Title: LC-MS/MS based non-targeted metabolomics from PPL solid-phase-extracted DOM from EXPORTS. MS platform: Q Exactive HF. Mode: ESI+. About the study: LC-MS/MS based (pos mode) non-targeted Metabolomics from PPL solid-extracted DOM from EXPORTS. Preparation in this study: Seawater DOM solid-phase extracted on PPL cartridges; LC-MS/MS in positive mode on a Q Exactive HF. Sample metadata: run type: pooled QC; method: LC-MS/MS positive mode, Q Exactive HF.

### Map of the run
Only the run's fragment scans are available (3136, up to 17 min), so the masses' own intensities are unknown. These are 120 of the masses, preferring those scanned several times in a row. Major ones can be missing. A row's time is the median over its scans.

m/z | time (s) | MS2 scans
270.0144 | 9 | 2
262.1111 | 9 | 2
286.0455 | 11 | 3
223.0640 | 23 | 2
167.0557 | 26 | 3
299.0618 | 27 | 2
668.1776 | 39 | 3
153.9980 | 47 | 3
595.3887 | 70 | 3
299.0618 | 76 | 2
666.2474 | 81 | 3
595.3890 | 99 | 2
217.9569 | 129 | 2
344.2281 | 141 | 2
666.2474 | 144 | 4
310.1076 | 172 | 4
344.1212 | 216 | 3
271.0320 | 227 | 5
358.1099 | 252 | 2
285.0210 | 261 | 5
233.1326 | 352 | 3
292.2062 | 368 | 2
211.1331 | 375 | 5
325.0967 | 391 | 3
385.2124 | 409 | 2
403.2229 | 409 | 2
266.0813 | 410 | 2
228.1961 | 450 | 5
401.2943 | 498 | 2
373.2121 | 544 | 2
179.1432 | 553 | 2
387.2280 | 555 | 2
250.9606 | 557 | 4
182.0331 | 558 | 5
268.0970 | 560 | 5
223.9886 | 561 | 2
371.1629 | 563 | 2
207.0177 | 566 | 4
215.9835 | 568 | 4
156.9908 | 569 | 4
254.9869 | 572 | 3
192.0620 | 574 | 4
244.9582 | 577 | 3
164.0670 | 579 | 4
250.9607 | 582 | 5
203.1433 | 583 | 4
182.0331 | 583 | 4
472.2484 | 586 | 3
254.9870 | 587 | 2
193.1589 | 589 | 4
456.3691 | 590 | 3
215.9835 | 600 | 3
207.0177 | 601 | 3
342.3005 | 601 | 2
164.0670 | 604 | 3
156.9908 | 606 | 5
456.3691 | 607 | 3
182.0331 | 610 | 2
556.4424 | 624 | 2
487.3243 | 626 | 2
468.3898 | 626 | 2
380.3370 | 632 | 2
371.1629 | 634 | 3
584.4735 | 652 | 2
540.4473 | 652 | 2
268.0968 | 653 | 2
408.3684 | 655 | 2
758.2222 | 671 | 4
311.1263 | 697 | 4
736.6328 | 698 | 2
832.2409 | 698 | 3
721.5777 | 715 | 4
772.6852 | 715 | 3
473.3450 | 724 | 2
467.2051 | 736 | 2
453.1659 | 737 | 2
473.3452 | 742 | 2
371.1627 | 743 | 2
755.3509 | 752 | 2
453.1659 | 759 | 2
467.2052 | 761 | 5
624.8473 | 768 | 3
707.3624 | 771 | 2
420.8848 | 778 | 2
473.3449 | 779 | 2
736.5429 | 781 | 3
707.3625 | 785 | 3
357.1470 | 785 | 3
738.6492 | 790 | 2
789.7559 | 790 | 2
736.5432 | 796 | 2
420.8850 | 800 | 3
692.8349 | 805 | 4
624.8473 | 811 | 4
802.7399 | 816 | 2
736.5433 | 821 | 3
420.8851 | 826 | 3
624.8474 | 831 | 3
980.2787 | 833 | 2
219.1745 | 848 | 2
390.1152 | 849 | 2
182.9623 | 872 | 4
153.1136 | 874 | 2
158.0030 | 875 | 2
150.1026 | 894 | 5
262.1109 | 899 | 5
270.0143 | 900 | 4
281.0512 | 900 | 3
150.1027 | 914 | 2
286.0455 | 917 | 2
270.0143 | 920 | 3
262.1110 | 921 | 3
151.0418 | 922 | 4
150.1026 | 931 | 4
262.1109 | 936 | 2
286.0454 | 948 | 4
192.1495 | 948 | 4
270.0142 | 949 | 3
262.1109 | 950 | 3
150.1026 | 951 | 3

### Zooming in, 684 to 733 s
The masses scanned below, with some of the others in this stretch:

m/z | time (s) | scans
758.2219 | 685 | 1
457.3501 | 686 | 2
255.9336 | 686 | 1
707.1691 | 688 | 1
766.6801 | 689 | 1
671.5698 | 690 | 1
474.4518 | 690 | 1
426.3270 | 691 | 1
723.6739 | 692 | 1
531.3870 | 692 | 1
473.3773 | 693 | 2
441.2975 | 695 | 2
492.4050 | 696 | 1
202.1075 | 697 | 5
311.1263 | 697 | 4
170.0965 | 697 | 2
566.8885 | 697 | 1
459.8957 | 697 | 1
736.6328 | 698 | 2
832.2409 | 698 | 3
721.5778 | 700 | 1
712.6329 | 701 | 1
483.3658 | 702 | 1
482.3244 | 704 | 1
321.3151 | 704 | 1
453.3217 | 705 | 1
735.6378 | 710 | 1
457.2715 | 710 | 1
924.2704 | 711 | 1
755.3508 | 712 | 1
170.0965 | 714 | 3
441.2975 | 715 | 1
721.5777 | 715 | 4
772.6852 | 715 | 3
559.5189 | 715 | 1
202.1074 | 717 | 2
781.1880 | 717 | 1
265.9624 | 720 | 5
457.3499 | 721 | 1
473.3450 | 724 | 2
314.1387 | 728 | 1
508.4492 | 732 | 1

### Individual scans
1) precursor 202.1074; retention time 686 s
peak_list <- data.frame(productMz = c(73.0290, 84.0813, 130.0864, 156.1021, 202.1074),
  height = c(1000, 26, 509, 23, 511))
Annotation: Fragment formulas: 130.0864 C6H12NO2+, 73.0290 C3H5O2+. Ion formula C9H16NO4+; adduct and structure open. Likely class: Carboxylic acids and derivatives.

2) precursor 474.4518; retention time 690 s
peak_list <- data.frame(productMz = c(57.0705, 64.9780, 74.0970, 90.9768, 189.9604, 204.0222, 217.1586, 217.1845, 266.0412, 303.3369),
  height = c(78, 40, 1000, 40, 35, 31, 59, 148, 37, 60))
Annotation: Ion formula probably C28H60NO4+. This scan alone may not settle the call.

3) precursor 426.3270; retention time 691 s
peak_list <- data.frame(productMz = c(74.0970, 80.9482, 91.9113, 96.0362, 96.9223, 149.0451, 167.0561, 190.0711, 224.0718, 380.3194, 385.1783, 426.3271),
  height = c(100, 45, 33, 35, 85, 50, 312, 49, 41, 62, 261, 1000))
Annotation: Fragments with one fitting formula: 149.0451 C5H9O5+, 74.0970 C4H12N+. No confident formula. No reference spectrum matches.

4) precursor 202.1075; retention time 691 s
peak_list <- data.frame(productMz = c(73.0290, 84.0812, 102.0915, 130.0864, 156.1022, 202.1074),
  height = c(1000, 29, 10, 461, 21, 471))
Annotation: Assigned product ions: 130.0864 C6H12NO2+, 73.0290 C3H5O2+. Ion formula C9H16NO4+; adduct and structure open.

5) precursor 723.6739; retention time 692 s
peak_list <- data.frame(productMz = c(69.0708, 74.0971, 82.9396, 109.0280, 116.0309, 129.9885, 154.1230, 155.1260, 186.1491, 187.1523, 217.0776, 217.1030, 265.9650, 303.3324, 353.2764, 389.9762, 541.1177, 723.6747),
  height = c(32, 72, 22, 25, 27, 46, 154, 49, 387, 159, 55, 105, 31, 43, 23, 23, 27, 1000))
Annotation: Fragments with one fitting formula: 154.1230 C9H16NO+, 74.0971 C4H12N+. No confident formula. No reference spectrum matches.

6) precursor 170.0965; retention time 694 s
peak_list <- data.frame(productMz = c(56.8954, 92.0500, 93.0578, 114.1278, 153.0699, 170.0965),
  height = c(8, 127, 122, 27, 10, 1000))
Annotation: Fragment formulas: 153.0699 C12H9+, 92.0500 C6H6N+. Ion formula C12H12N+; adduct and structure open. Likely class: Benzene and substituted derivatives.

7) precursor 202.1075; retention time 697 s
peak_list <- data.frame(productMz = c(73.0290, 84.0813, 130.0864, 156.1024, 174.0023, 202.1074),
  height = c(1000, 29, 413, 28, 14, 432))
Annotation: Fragments: 130.0864 C6H12NO2+, 73.0290 C3H5O2+. Ion formula C9H16NO4+; adduct and structure open. Likely class: Carboxylic acids and derivatives.

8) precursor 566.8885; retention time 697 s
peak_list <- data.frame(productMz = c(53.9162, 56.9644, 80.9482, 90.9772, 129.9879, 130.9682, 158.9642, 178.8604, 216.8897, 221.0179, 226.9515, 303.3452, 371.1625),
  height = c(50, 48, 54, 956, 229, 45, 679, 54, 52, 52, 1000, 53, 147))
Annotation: Reads as salt cluster ion.

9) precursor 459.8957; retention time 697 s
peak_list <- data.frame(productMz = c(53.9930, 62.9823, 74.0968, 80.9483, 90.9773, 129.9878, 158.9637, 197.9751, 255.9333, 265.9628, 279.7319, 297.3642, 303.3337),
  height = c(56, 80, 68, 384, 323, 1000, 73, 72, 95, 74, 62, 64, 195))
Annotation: Reads as inorganic or metal-containing ion.

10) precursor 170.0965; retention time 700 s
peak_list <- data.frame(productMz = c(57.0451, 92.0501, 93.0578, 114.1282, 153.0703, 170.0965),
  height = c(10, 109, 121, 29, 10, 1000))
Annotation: Fragment formulas: 153.0703 C12H9+, 92.0501 C6H6N+. Ion formula C12H12N+; adduct and structure open.

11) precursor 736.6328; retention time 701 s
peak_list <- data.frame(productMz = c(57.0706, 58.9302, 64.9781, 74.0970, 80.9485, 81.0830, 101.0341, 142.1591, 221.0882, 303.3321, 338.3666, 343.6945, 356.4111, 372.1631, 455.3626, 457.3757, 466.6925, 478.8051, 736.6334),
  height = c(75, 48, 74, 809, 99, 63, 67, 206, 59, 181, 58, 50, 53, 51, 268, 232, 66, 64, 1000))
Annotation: Fragments with one fitting formula: 142.1591 C9H20N+, 74.0970 C4H12N+, 57.0706 C4H9+. No confident formula. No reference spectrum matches.

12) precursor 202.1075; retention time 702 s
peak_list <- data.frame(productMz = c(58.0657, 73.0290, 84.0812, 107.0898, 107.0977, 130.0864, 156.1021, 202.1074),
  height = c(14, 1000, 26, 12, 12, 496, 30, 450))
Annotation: Assigned ions: 130.0864 C6H12NO2+, 73.0290 C3H5O2+. Ion formula C9H16NO4+; adduct and structure open. Likely class: Carboxylic acids and derivatives.

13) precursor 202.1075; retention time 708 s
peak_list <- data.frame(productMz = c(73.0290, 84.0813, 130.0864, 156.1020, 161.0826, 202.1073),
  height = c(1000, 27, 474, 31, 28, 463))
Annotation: Assigned ions: 130.0864 C6H12NO2+, 73.0290 C3H5O2+. Ion formula C9H16NO4+; adduct and structure open. Likely class: Carboxylic acids and derivatives.

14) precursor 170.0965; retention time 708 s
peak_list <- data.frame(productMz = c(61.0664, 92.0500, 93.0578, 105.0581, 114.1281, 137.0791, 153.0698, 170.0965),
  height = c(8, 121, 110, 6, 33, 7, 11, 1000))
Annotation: Peaks explained: 153.0698 C12H9+, 92.0500 C6H6N+. Ion formula C12H12N+; adduct and structure open. Likely class: Benzene and substituted derivatives.

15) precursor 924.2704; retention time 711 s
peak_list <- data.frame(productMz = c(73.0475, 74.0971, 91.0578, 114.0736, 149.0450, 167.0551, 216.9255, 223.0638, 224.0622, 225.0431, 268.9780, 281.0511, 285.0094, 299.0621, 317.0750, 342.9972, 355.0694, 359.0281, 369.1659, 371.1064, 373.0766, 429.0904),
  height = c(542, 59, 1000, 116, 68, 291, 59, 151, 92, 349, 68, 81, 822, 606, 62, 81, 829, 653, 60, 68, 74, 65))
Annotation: Reads as siloxane background ion.

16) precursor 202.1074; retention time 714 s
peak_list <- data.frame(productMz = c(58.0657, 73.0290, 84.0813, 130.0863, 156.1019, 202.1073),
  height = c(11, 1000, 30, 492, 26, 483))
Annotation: Peaks explained: 130.0863 C6H12NO2+, 73.0290 C3H5O2+. Ion formula C9H16NO4+; adduct and structure open. Likely class: Carboxylic acids and derivatives.

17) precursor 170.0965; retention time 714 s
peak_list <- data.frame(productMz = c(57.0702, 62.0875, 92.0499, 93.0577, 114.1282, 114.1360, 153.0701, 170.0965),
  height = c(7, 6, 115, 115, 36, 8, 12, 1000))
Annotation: Assigned ions: 153.0701 C12H9+, 92.0499 C6H6N+. Ion formula C12H12N+; adduct and structure open.

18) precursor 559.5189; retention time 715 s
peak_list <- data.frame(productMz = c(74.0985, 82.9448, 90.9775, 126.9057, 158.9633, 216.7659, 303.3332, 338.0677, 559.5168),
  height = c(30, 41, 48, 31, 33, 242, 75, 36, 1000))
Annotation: Reads as inorganic or metal-containing ion.

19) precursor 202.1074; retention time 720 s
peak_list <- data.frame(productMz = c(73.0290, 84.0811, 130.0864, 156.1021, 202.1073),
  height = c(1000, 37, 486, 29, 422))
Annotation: Assigned product ions: 130.0864 C6H12NO2+, 73.0290 C3H5O2+. Ion formula C9H16NO4+; adduct and structure open. Likely class: Carboxylic acids and derivatives.

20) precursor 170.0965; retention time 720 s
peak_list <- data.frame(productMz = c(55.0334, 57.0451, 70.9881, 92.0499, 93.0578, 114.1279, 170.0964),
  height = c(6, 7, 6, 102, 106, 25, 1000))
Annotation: Ion formula C12H12N+; adduct and structure open. Likely class: Benzene and substituted derivatives.

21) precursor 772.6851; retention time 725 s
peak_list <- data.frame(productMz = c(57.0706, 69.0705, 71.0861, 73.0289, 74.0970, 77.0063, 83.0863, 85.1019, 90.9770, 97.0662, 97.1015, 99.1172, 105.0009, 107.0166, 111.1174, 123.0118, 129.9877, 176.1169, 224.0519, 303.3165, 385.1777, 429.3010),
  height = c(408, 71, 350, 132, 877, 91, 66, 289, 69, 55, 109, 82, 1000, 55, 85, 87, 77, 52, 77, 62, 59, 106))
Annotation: Fragments with one fitting formula: 85.1019 C6H13+, 74.0970 C4H12N+, 73.0289 C3H5O2+, 71.0861 C5H11+, 57.0706 C4H9+. No confident formula. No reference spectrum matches.

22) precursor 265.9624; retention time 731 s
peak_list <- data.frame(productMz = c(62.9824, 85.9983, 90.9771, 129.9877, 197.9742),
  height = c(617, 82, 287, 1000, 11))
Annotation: Reads as inorganic or metal-containing ion.

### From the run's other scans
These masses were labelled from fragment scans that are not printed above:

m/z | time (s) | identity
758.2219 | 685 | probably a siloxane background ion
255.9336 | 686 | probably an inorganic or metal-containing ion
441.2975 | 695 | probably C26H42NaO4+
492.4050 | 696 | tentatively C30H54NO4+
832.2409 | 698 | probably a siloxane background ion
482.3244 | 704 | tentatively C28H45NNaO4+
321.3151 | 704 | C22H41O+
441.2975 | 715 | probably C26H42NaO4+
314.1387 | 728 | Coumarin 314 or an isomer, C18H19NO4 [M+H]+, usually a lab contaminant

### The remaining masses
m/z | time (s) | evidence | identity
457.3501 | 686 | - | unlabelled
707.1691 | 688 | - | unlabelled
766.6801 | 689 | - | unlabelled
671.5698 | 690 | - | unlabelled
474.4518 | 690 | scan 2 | tentatively C28H60NO4+
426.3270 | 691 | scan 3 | unlabelled
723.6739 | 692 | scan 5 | unlabelled
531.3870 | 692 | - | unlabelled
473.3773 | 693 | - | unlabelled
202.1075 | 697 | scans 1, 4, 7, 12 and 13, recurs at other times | C9H16NO4+ (perhaps background, or a peak's tail)
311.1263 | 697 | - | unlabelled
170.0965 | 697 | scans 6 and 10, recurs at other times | C12H12N+ (perhaps background, or a peak's tail)
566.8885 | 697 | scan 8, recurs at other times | probably a salt cluster ion (perhaps background, or a peak's tail)
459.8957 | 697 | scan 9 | probably an inorganic or metal-containing ion
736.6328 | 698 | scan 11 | unlabelled
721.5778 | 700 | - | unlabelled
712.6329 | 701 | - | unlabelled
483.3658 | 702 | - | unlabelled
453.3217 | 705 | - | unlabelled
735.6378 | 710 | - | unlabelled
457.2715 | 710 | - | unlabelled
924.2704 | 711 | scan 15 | probably a siloxane background ion
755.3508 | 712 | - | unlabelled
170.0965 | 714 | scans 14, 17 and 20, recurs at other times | C12H12N+ (perhaps background, or a peak's tail)
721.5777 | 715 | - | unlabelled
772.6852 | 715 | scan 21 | unlabelled
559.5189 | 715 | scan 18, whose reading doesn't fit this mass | unlabelled
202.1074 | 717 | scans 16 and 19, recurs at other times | C9H16NO4+ (perhaps background, or a peak's tail)
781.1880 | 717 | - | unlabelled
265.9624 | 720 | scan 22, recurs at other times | probably an inorganic or metal-containing ion (perhaps background, or a peak's tail)
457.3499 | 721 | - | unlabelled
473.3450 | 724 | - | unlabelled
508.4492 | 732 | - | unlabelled